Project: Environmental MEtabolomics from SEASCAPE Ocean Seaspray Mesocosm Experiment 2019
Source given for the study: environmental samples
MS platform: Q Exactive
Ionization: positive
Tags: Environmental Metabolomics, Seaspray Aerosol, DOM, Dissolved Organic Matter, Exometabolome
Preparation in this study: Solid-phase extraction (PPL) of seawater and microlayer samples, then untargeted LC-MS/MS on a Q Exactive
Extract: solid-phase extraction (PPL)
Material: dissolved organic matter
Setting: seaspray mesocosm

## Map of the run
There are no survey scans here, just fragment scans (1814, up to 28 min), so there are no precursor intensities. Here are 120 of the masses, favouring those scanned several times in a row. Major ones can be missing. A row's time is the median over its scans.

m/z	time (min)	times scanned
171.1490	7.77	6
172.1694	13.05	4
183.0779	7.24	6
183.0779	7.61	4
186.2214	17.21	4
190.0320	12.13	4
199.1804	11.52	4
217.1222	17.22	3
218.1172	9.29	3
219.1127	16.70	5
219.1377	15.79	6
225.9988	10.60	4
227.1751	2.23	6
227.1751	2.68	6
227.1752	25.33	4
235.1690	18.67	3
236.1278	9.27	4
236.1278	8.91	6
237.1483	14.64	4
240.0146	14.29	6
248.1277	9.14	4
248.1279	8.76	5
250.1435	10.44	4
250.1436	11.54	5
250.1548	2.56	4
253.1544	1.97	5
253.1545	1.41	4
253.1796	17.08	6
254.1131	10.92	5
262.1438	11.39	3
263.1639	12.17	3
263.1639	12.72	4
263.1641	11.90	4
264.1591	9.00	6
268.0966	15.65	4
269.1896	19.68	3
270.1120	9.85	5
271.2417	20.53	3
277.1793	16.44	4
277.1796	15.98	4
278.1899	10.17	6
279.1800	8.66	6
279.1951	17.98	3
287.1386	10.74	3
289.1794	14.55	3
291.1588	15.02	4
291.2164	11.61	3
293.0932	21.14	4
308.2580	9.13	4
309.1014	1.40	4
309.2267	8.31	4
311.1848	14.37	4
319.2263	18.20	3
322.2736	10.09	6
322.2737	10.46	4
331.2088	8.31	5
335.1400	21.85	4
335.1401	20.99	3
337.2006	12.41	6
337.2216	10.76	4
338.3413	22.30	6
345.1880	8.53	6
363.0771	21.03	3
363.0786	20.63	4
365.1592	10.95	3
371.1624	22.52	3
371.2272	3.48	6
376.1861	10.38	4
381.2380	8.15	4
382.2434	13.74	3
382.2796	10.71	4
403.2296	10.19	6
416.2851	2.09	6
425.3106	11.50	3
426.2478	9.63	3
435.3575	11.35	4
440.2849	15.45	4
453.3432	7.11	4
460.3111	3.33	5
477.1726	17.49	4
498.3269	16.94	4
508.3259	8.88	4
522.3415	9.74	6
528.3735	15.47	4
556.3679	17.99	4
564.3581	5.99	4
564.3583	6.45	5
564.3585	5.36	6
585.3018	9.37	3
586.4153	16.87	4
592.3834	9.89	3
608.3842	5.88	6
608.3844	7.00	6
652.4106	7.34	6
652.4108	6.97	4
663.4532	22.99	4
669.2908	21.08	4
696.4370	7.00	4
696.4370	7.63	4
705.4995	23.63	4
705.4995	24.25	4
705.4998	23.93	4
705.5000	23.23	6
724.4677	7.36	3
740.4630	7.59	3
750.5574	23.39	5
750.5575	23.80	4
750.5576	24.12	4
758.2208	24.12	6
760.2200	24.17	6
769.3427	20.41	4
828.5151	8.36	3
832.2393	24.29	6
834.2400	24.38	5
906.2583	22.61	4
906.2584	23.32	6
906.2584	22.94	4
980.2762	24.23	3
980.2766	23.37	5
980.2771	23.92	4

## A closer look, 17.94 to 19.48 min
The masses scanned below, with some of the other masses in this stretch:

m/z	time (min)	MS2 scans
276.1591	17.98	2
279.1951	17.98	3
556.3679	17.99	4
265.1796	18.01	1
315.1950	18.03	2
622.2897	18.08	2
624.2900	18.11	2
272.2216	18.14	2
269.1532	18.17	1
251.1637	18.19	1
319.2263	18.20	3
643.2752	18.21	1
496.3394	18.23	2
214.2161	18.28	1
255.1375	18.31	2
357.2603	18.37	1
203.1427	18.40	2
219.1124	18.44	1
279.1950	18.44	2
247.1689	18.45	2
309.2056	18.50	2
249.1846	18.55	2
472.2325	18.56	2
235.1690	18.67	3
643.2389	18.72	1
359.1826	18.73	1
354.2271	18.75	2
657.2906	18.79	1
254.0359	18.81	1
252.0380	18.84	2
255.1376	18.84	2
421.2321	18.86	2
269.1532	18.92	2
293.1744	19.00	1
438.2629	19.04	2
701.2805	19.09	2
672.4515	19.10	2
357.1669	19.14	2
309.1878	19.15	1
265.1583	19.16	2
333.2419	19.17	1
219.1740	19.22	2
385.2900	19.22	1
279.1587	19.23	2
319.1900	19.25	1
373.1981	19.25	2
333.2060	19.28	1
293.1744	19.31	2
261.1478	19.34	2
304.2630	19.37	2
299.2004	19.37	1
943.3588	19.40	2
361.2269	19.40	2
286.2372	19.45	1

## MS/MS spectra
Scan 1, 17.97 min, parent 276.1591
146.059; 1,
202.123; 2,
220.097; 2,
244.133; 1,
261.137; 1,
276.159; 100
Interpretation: Composition C16H22NO3+; not identified further.
Peak assignments: m/z 276.159 precursor | m/z 244.133 C15H18NO2+ (loss of CH4O) | m/z 220.097 C12H14NO3+ (loss of C4H8) | m/z 202.123 C13H16NO+ (loss of C3H6O2) | m/z 146.059 C9H8NO+

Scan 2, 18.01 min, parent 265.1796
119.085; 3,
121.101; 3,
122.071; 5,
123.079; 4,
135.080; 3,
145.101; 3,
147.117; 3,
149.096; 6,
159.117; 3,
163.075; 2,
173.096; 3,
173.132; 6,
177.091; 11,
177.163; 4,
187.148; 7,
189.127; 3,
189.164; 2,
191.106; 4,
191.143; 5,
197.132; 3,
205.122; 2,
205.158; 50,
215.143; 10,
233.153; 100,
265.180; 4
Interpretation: Ion C16H25O3+, likely [M+H]+ of C16H24O3; structure open.
Peak assignments: m/z 265.180 precursor | m/z 233.153 C15H21O2+ (loss of CH4O) | m/z 215.143 C15H19O+ | m/z 205.158 C14H21O+ (loss of C2H4O2) | m/z 191.143 C13H19O+ (loss of C3H6O2) | m/z 187.148 C14H19+ (loss of C2H6O3) | m/z 177.091 C11H13O2+ (loss of C5H12O) | m/z 173.132 C13H17+ (loss of C3H8O3) | m/z 149.096 C10H13O+

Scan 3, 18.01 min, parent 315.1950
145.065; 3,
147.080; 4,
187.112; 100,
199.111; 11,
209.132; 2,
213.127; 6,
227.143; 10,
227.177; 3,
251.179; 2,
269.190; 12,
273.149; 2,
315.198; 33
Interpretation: [M+H]+, C20H26O3, CC(C)c1ccc2c(c1)C(=O)CC1C(C)(C(=O)O)CCCC21C, 1,4a-dimethyl-9-oxo-7-propan-2-yl-3,4,10,10a-tetrahydro-2H-phenanthrene-1-carboxylic acid [level 2].
Peak assignments: m/z 315.198 precursor | m/z 273.149 C17H21O3+ (loss of C3H6) | m/z 269.190 C19H25O+ (loss of CH2O2) | m/z 251.179 C19H23+ (loss of CH2O2 + H2O) | m/z 227.143 C16H19O+ (loss of C4H8O2) | m/z 213.127 C15H17O+ | m/z 209.132 C16H17+ | m/z 199.111 C14H15O+ | m/z 187.112 C13H15O+ | m/z 147.080 C10H11O+ | m/z 145.065 C10H9O+

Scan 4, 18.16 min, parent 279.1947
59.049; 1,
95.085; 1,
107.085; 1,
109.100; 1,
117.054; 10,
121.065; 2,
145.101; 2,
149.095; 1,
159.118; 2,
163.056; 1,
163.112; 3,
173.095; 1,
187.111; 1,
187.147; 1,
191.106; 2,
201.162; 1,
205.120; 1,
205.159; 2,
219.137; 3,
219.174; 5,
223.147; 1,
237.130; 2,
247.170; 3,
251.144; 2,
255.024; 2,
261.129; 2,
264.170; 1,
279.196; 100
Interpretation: Composition C17H27O3+; not identified further.
Structure candidates for C17H26O3 [M+H]+, most likely first: 5% CC(=O)OC12CCC3(CO3)C1C1C(C(C)C)CCC12C | 4% CC(=O)OCC1=CCC2C(C)(C)CCCC2(C)C12CO2 | 4% CC(=O)OC1CC2C3CC1(C)C(=O)C2(C)CC3C(C)C | 87% something else
Peak assignments: m/z 279.196 precursor | m/z 247.170 C16H23O2+ (loss of CH4O) | m/z 219.174 C15H23O+ (loss of C2H4O2) | m/z 219.137 C14H19O2+ (loss of C3H8O) | m/z 205.159 C14H21O+ (loss of C3H6O2) | m/z 201.162 C15H21+ (loss of C2H6O3) | m/z 191.106 C12H15O2+ (loss of C5H12O) | m/z 163.112 C11H15O+ | m/z 149.095 C10H13O+ | m/z 145.101 C11H13+ | m/z 121.065 C8H9O+ | m/z 117.054 C5H9O3+ | m/z 109.100 C8H13+ | m/z 107.085 C8H11+ | m/z 95.085 C7H11+ | m/z 59.049 C3H7O+

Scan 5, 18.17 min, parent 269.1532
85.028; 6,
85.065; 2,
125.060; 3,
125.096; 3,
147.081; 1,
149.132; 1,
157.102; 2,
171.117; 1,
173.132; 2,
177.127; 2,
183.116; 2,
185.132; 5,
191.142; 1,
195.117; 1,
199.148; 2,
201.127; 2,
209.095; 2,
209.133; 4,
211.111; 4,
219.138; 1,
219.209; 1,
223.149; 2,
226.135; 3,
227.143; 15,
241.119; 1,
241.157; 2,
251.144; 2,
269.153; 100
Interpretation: Composition C18H21O2+; not identified further.
Peak assignments: m/z 269.153 precursor | m/z 227.143 C16H19O+ (loss of C2H2O) | m/z 226.135 C16H18O+• | m/z 223.149 C17H19+ (loss of CH2O2) | m/z 219.138 C14H19O2+ (loss of C4H2) | m/z 211.111 C15H15O+ (loss of C3H6O) | m/z 209.133 C16H17+ (loss of C2H4O2) | m/z 209.095 C15H13O+ (loss of C3H8O) | m/z 201.127 C14H17O+ (loss of C4H4O) | m/z 199.148 C15H19+ (loss of C3H2O2) | m/z 195.117 C15H15+ (loss of C3H6O2) | m/z 185.132 C14H17+ (loss of C4H4O2) | m/z 183.116 C14H15+ (loss of C4H6O2) | m/z 177.127 C12H17O+ (loss of C6H4O) | m/z 173.132 C13H17+ (loss of C5H4O2) | m/z 171.117 C13H15+ (loss of C5H6O2) | m/z 157.102 C12H13+ | m/z 149.132 C11H17+ | m/z 147.081 C10H11O+ | m/z 125.096 C8H13O+ | m/z 125.060 C7H9O2+ | m/z 85.065 C5H9O+ | m/z 85.028 C4H5O2+

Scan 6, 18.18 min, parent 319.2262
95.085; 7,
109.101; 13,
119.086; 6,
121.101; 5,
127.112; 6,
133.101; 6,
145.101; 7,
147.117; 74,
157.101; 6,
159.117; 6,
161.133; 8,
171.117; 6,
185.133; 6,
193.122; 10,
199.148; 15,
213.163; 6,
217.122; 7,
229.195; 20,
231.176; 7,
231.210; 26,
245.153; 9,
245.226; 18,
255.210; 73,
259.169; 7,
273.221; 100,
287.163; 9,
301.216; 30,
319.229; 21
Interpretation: Ion C20H31O3+, likely [M+H]+ of C20H30O3; structure open.
Structure candidates for C20H30O3 [M+H]+, most likely first: 19% Isosteviol, CC12CCC3C(CCC4C(C)(C(=O)O)CCCC34C)(CC1=O)C2 | 8% CC12CCC3C(CCC4C(C)(C(=O)O)CCCC43C)(C1)C(=O)C2 | 5% Steviol, C=C1CC23CCC4C(C)(C(=O)O)CCCC4(C)C2CCC1(O)C3 | 68% something else
Peak assignments: m/z 319.229 precursor | m/z 301.216 C20H29O2+ (loss of H2O) | m/z 273.221 C19H29O+ (loss of CH2O2) | m/z 259.169 C17H23O2+ (loss of C3H8O) | m/z 255.210 C19H27+ (loss of CH2O2 + H2O) | m/z 245.226 C18H29+ (loss of C2H2O3) | m/z 245.153 C16H21O2+ (loss of C4H10O) | m/z 231.210 C17H27+ (loss of C3H4O3) | m/z 229.195 C17H25+ (loss of C3H6O3) | m/z 217.122 C14H17O2+ | m/z 213.163 C16H21+ | m/z 199.148 C15H19+ | m/z 193.122 C12H17O2+ | m/z 185.133 C14H17+ | m/z 171.117 C13H15+ | m/z 161.133 C12H17+ | m/z 159.117 C12H15+ | m/z 157.101 C12H13+ | m/z 147.117 C11H15+ | m/z 145.101 C11H13+ | m/z 133.101 C10H13+ | m/z 127.112 C8H15O+ | m/z 121.101 C9H13+ | m/z 119.086 C9H11+ | m/z 109.101 C8H13+ | m/z 95.085 C7H11+

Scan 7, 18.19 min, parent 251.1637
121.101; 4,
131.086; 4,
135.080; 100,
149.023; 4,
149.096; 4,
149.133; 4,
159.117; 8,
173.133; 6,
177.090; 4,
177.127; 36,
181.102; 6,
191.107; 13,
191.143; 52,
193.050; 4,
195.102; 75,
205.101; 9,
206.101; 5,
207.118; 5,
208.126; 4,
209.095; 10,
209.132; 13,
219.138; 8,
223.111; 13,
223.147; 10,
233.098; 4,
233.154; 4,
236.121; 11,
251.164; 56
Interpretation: Ion C15H23O3+, likely [M+H]+ of C15H22O3; structure open.
Peak assignments: m/z 251.164 precursor | m/z 233.154 C15H21O2+ (loss of H2O) | m/z 219.138 C14H19O2+ (loss of CH4O) | m/z 195.102 C11H15O3+ (loss of C4H8) | m/z 191.143 C13H19O+ (loss of C2H4O2) | m/z 191.107 C12H15O2+ (loss of C3H8O) | m/z 181.102 C14H13+ | m/z 177.127 C12H17O+ (loss of C3H6O2) | m/z 177.090 C11H13O2+ (loss of C4H10O) | m/z 173.133 C13H17+ (loss of C2H6O3) | m/z 159.117 C12H15+ (loss of C3H8O3) | m/z 149.096 C10H13O+ | m/z 135.080 C9H11O+ | m/z 121.101 C9H13+

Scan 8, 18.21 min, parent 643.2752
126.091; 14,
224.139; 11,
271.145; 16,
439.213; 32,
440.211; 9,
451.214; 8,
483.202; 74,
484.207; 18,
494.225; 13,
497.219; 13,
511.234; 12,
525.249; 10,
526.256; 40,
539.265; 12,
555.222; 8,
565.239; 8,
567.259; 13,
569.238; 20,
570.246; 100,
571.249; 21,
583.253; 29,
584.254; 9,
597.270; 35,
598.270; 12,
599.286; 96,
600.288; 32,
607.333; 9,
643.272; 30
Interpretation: Ion C35H39N4O8+, likely [M+H]+ of C35H38N4O8; structure open. Likely class: Tetrapyrroles and derivatives.
Peak assignments: m/z 643.272 precursor | m/z 599.286 C34H39N4O6+ (loss of CO2) | m/z 597.270 C34H37N4O6+ (loss of CH2O2) | m/z 583.253 C33H35N4O6+ (loss of C2H4O2) | m/z 569.238 C32H33N4O6+ (loss of C3H6O2) | m/z 567.259 C33H35N4O5+ (loss of C2H4O3) | m/z 555.222 C31H31N4O6+ (loss of C4H8O2) | m/z 525.249 C31H33N4O4+ | m/z 497.219 C31H31NO5+• | m/z 483.202 C28H27N4O4+ | m/z 439.213 C27H27N4O2+ | m/z 224.139 C11H18N3O2+ | m/z 126.091 C7H12NO+

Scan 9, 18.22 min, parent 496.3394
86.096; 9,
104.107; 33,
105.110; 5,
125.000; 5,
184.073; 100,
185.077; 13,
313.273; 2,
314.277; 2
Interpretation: Fragments are those of a lysophosphatidylcholine. Mass fits LPC 16:0, C24H50NO7P, as [M+H]+. The spectrum gives chain length, not branching or attachment site.
Peak assignments: m/z 184.073 C5H15NO4P+ | m/z 125.000 C2H6O4P+ | m/z 104.107 C5H14NO+ | m/z 86.096 C5H12N+

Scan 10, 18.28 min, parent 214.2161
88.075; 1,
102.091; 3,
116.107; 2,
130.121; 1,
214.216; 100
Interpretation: Ion C13H28NO+, likely [M+H]+ of C13H27NO; structure open. Likely class: Fatty Acyls.
Structure candidates for C13H27NO [M+H]+, most likely first: 13% N-methyldodecanamide, CCCCCCCCCCCC(=O)NC | 6% Tridecanamide, CCCCCCCCCCCCC(N)=O | 81% something else
Peak assignments: m/z 214.216 precursor | m/z 130.121 C7H16NO+ (loss of C6H12) | m/z 116.107 C6H14NO+ (loss of C7H14) | m/z 102.091 C5H12NO+ | m/z 88.075 C4H10NO+

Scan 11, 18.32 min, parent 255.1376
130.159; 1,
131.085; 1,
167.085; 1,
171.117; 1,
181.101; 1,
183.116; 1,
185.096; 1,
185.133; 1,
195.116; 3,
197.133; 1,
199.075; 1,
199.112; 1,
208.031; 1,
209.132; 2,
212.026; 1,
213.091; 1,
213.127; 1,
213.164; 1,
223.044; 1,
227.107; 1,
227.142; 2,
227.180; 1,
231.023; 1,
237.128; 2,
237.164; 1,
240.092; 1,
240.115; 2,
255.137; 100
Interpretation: Composition C17H19O2+; not identified further.
Peak assignments: m/z 255.137 precursor | m/z 240.115 C16H16O2+• | m/z 237.128 C17H17O+ (loss of H2O) | m/z 227.142 C16H19O+ (loss of CO) | m/z 213.127 C15H17O+ (loss of C2H2O) | m/z 213.091 C14H13O2+ (loss of C3H6) | m/z 209.132 C16H17+ (loss of CH2O2) | m/z 199.112 C14H15O+ (loss of C3H4O) | m/z 199.075 C13H11O2+ (loss of C4H8) | m/z 197.133 C15H17+ (loss of C2H2O2) | m/z 195.116 C15H15+ (loss of C2H4O2) | m/z 185.133 C14H17+ (loss of C3H2O2) | m/z 185.096 C13H13O+ (loss of C4H6O) | m/z 183.116 C14H15+ (loss of C3H4O2) | m/z 181.101 C14H13+ (loss of C3H6O2) | m/z 171.117 C13H15+ (loss of C4H4O2) | m/z 167.085 C13H11+ (loss of C4H8O2) | m/z 131.085 C10H11+

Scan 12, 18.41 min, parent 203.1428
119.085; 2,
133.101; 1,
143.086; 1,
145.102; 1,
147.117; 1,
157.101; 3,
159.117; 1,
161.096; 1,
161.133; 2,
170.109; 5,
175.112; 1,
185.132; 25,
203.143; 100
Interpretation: Composition C14H19O+; not identified further.
Peak assignments: m/z 203.143 precursor | m/z 185.132 C14H17+ (loss of H2O) | m/z 170.109 C13H14+• | m/z 161.133 C12H17+ (loss of C2H2O) | m/z 161.096 C11H13O+ (loss of C3H6) | m/z 157.101 C12H13+ (loss of C2H6O) | m/z 119.085 C9H11+ (loss of C5H8O)

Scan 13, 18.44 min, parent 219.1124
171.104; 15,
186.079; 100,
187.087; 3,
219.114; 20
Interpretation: Composition C12H15N2O2+; not identified further.
Structure candidates for C12H14N2O2 [M+H]+, most likely first: 14% 2,2,4-trimethyl-8-nitro-1H-quinoline, CC1=CC(C)(C)Nc2c1cccc2[N+](=O)[O-] | 86% something else
Peak assignments: m/z 219.114 precursor | m/z 186.079 C11H10N2O+•

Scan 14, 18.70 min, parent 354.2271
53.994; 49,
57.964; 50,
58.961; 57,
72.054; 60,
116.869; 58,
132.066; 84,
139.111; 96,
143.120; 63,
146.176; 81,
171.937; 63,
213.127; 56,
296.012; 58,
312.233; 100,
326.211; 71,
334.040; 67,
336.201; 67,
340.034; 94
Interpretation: Ion formula probably C19H32NO5+. A better scan would help confirm this.

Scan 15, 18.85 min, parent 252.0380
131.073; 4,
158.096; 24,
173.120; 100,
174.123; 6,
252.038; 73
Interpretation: Ion C12H15BrN+, likely [M+H]+ of C12H14BrN; structure open. A better scan would help confirm this.
Structure candidates for C12H14BrN [M+H]+, most likely first: 25% 6-bromo-2,2,4-trimethyl-1H-quinoline, CC1=CC(C)(C)Nc2ccc(Br)cc21 | 9% 7-bromo-2,2,4-trimethyl-1H-quinoline, CC1=CC(C)(C)Nc2cc(Br)ccc21 | 6% 8-bromo-2,2,4-trimethyl-1H-quinoline, CC1=CC(C)(C)Nc2c(Br)cccc21 | 60% something else
Peak assignments: m/z 252.038 precursor | m/z 173.120 C12H15N+• | m/z 158.096 C11H12N+ (loss of CH3Br)

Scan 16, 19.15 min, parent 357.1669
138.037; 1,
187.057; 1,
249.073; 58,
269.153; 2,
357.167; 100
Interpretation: Ranked ion formulas (unconfirmed): C19H26NaO5+ 0.11. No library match.

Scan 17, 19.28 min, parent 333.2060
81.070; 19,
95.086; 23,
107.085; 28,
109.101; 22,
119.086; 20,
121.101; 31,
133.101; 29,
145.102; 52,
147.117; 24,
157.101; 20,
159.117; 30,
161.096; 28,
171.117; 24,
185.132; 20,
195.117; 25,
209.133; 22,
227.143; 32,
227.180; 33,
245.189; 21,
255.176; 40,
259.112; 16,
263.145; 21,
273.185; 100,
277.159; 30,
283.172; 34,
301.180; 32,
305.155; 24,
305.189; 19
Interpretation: Ion C20H29O4+, likely [M+H]+ of C20H28O4; structure open.
Peak assignments: m/z 301.180 C19H25O3+ (loss of CH4O) | m/z 273.185 C18H25O2+ (loss of C2H4O2) | m/z 245.189 C17H25O+ (loss of C3H4O3) | m/z 227.180 C17H23+ | m/z 227.143 C16H19O+ | m/z 185.132 C14H17+ | m/z 171.117 C13H15+ | m/z 161.096 C11H13O+ | m/z 159.117 C12H15+ | m/z 157.101 C12H13+ | m/z 147.117 C11H15+ | m/z 145.102 C11H13+ | m/z 133.101 C10H13+ | m/z 121.101 C9H13+ | m/z 119.086 C9H11+ | m/z 109.101 C8H13+ | m/z 107.085 C8H11+ | m/z 95.086 C7H11+ | m/z 81.070 C6H9+

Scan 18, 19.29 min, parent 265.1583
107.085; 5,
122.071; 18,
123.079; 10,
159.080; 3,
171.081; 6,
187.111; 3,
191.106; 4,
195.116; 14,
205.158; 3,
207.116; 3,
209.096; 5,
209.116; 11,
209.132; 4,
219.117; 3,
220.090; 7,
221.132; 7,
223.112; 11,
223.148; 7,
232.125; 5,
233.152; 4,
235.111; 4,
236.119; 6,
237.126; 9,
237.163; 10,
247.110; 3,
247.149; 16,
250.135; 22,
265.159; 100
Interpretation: Ion formula probably C19H21O+.
Peak assignments: m/z 265.159 precursor | m/z 250.135 C18H18O+• | m/z 237.163 C18H21+ (loss of CO) | m/z 237.126 C17H17O+ (loss of C2H4) | m/z 236.119 C17H16O+• | m/z 235.111 C17H15O+ (loss of C2H6) | m/z 232.125 C18H16+• | m/z 223.148 C17H19+ (loss of C2H2O) | m/z 223.112 C16H15O+ (loss of C3H6) | m/z 221.132 C17H17+ (loss of C2H4O) | m/z 219.117 C17H15+ (loss of C2H6O) | m/z 209.132 C16H17+ (loss of C3H4O) | m/z 209.096 C15H13O+ (loss of C4H8) | m/z 207.116 C16H15+ (loss of C3H6O) | m/z 195.116 C15H15+ (loss of C4H6O) | m/z 187.111 C13H15O+ (loss of C6H6) | m/z 171.081 C12H11O+ (loss of C7H10) | m/z 159.080 C11H11O+ | m/z 107.085 C8H11+

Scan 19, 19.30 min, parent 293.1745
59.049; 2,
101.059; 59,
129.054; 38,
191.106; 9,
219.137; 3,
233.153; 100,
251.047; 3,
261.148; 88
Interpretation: Ion C17H25O4+, likely [M+H]+ of C17H24O4; structure open.
Structure candidates for C17H24O4 [M+H]+, most likely first: 11% COC(=O)CCCC(=O)c1cc(C(C)C)c(OC)cc1C | 6% methyl 5-(4-ethoxy-2,3,6-trimethylphenyl)-5-oxopentanoate, CCOc1cc(C)c(C(=O)CCCC(=O)OC)c(C)c1C | 83% something else
Peak assignments: m/z 261.148 C16H21O3+ (loss of CH4O) | m/z 233.153 C15H21O2+ (loss of C2H4O2) | m/z 191.106 C12H15O2+ | m/z 129.054 C6H9O3+ | m/z 101.059 C5H9O2+

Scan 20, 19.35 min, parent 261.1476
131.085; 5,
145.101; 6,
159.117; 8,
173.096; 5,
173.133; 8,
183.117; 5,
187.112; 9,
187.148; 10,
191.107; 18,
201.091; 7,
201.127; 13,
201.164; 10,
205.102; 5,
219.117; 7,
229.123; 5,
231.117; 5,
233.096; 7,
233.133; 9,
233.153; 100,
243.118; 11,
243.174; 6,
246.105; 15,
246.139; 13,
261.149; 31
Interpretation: Composition C16H21O3+; not identified further.
Peak assignments: m/z 261.149 precursor | m/z 233.153 C15H21O2+ (loss of CO) | m/z 201.127 C14H17O+ (loss of C2H4O2) | m/z 201.091 C13H13O2+ (loss of C3H8O) | m/z 191.107 C12H15O2+ (loss of C4H6O) | m/z 187.148 C14H19+ (loss of C2H2O3) | m/z 187.112 C13H15O+ (loss of C3H6O2) | m/z 183.117 C14H15+ (loss of C2H6O3) | m/z 173.133 C13H17+ (loss of C3H4O3) | m/z 173.096 C12H13O+ (loss of C4H8O2) | m/z 159.117 C12H15+ | m/z 145.101 C11H13+ | m/z 131.085 C10H11+

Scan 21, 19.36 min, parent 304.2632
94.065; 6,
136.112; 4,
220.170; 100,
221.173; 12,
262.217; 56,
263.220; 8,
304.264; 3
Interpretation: Ion C20H34NO+, likely [M+H]+ of C20H33NO; structure open. Likely class: Benzene and substituted derivatives.
Structure candidates for C20H33NO [M+H]+, most likely first: 16% CCCCCCCC(=O)Nc1c(C(C)C)cccc1C(C)C (in silico) | 84% something else
Peak assignments: m/z 304.264 precursor | m/z 262.217 C17H28NO+ (loss of C3H6) | m/z 220.170 C14H22NO+ (loss of C6H12) | m/z 136.112 C9H14N+ | m/z 94.065 C6H8N+

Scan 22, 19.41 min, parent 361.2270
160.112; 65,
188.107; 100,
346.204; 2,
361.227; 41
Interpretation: Ion C24H29N2O+, likely [M+H]+ of C24H28N2O; structure open.
Structure candidates for C24H28N2O [M+H]+, most likely first: 26% CN1C(=CC2C(=O)C(C)(C)c3ccccc3N2C)C(C)(C)c2ccccc21 | 11% CN1C2=CC3(OC2C(C)(C)c2ccccc21)N(C)c1ccccc1C3(C)C | 5% CN(C)c1ccc(C=C2CCCC(=Cc3ccc(N(C)C)cc3)C2=O)cc1 | 58% something else
Peak assignments: m/z 361.227 precursor | m/z 188.107 C12H14NO+ | m/z 160.112 C11H14N+

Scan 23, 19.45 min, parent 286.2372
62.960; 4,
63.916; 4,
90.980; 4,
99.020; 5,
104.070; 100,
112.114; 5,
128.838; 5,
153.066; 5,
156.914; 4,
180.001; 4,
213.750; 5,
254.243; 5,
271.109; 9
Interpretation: Ion C16H32NO3+, likely [M+H]+ of C16H31NO3; structure open.
Peak assignments: m/z 104.070 C4H10NO2+

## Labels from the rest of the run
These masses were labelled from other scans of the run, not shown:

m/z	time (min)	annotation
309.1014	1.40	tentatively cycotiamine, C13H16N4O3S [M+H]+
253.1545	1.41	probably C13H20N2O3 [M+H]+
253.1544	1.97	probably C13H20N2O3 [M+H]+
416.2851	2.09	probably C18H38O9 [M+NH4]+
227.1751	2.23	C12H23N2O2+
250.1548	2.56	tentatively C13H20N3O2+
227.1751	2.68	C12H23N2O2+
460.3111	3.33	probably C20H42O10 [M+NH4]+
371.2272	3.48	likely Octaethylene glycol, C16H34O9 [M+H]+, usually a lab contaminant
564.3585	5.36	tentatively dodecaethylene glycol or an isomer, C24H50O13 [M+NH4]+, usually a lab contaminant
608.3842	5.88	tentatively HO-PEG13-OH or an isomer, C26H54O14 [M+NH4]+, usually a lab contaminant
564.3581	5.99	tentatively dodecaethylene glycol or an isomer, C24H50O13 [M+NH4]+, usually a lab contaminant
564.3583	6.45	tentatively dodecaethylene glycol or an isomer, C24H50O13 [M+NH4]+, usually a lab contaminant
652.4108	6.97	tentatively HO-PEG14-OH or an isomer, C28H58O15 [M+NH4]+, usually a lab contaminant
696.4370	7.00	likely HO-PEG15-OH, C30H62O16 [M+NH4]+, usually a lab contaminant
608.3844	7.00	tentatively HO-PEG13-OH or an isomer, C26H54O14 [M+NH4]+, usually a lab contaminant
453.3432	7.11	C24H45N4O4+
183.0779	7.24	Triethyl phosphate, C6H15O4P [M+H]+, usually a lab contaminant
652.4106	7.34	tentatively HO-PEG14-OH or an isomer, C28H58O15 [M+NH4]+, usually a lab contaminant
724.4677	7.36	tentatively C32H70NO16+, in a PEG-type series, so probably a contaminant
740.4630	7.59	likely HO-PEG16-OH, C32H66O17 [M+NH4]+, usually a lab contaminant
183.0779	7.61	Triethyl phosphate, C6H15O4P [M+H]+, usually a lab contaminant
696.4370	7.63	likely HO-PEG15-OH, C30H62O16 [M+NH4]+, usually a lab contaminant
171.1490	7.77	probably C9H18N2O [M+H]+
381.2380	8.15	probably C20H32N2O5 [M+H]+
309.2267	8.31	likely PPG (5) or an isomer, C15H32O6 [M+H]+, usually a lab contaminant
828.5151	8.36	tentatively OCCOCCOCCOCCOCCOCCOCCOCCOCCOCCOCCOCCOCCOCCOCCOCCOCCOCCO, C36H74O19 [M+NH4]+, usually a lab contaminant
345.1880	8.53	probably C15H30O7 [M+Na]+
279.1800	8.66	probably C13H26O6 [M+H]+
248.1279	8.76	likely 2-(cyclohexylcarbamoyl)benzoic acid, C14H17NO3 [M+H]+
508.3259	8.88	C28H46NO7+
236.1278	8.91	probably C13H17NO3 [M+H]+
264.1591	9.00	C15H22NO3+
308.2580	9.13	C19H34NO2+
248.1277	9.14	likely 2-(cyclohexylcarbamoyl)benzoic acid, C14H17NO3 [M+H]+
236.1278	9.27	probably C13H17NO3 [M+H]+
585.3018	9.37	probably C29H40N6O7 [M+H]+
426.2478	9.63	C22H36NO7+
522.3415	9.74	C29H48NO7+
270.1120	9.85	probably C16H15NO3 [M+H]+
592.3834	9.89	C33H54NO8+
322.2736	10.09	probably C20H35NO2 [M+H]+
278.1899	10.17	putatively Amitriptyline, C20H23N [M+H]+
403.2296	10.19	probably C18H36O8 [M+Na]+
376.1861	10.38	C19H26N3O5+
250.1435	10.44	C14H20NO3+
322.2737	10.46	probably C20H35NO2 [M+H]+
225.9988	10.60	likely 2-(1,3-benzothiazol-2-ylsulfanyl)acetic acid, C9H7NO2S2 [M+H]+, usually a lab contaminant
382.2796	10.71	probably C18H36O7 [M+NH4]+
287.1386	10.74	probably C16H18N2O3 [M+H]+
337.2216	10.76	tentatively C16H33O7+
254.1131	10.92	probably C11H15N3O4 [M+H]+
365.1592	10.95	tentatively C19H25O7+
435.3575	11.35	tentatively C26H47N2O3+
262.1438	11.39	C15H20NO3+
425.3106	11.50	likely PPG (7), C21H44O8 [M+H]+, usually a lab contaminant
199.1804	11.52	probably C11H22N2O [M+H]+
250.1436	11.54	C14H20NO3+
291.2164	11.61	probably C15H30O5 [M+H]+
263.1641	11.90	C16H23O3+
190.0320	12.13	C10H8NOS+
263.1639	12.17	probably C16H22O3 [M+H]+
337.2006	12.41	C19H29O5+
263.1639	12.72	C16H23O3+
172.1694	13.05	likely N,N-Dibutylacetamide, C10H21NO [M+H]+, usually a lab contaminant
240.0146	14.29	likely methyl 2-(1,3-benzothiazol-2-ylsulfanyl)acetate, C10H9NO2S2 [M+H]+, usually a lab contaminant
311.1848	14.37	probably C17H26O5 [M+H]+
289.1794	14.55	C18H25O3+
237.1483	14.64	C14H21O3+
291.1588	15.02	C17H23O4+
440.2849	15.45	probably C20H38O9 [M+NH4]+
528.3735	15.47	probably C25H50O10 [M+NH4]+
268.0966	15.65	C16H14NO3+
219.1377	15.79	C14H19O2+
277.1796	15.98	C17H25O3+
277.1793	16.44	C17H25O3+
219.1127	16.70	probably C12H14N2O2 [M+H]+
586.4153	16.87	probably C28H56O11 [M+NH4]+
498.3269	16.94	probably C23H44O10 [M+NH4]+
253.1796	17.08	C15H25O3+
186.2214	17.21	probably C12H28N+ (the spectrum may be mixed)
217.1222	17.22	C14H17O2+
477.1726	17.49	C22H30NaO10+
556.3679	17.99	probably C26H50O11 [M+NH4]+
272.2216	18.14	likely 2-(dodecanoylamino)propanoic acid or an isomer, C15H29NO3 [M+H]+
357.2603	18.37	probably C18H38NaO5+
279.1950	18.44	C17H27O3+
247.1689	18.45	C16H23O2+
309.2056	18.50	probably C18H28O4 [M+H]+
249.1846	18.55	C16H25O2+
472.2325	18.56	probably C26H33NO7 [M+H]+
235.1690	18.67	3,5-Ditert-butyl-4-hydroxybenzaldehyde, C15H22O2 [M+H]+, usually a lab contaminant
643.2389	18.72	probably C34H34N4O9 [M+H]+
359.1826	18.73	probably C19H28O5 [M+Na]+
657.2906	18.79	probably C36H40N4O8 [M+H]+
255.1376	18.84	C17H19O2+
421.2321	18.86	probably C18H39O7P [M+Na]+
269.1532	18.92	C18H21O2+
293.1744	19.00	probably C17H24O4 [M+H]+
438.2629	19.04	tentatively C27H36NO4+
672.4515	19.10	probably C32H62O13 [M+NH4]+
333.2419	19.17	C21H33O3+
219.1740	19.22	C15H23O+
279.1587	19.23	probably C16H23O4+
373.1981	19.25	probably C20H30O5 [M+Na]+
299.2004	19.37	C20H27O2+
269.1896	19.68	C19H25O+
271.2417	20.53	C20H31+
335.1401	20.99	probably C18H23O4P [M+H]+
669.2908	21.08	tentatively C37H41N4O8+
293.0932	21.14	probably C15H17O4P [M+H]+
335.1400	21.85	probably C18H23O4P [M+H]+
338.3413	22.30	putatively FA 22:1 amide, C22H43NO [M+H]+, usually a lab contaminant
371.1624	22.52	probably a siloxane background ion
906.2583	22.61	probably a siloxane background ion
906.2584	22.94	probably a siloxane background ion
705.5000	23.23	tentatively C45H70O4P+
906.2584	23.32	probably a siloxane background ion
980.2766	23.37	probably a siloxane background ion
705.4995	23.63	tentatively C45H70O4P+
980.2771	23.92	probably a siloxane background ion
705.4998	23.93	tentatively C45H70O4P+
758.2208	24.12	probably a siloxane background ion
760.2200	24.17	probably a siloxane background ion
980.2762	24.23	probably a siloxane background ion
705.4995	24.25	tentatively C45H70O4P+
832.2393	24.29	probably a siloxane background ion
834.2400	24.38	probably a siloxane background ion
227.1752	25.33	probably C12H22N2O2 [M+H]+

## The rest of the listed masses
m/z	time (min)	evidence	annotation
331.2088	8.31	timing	probably [M+Na]+ of the molecule that gives 309.2267 (likely PPG (5) or an isomer), usually a lab contaminant
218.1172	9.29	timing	probably [M+H-H2O]+ of the molecule that gives 236.1278 (C13H17NO3)
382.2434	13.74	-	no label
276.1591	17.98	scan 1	C16H22NO3+
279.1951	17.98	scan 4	C17H27O3+
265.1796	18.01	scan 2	probably C16H24O3 [M+H]+
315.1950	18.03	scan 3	putatively 1,4a-dimethyl-9-oxo-7-propan-2-yl-3,4,10,10a-tetrahydro-2H-phenanthrene-1-carboxylic acid, C20H26O3 [M+H]+
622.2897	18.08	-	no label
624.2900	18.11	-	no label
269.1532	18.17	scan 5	C18H21O2+
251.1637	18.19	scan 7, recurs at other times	probably C15H22O3 [M+H]+ (perhaps background, or a peak's tail)
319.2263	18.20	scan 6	probably C20H30O3 [M+H]+
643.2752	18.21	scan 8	probably C35H38N4O8 [M+H]+
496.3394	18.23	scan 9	LPC 16:0, C24H50NO7P [M+H]+
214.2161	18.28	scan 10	probably C13H27NO [M+H]+
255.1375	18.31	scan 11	C17H19O2+
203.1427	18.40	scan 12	C14H19O+
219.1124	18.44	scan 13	C12H15N2O2+
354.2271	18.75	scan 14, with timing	probably [M+NH4]+ of the molecule that gives 359.1826 (C19H28O5)
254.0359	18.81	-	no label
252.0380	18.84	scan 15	probably C12H14BrN [M+H]+
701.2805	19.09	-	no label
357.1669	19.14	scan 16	no label
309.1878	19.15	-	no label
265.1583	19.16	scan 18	tentatively C19H21O+
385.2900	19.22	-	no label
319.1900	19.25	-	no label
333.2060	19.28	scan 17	probably C20H28O4 [M+H]+
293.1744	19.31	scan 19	probably C17H24O4 [M+H]+
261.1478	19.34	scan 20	C16H21O3+
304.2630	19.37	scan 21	probably C20H33NO [M+H]+
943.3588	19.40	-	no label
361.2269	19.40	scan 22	probably C24H28N2O [M+H]+
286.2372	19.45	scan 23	probably C16H31NO3 [M+H]+
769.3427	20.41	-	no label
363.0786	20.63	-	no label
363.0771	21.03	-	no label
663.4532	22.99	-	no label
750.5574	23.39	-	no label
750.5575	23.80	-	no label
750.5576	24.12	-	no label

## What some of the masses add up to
- At 8.31 min, 2 masses probably come from one molecule, likely PPG (5) or an isomer (C15H32O6), usually a lab contaminant: 309.2267 [M+H]+ and 331.2088 [M+Na]+.
- At 9.27 min, 2 masses probably come from one molecule, C13H17NO3: 236.1278 [M+H]+ and 218.1172 [M+H-H2O]+.
- At 18.73 min, 2 masses probably come from one molecule, C19H28O5: 359.1826 [M+Na]+ and 354.2271 [M+NH4]+.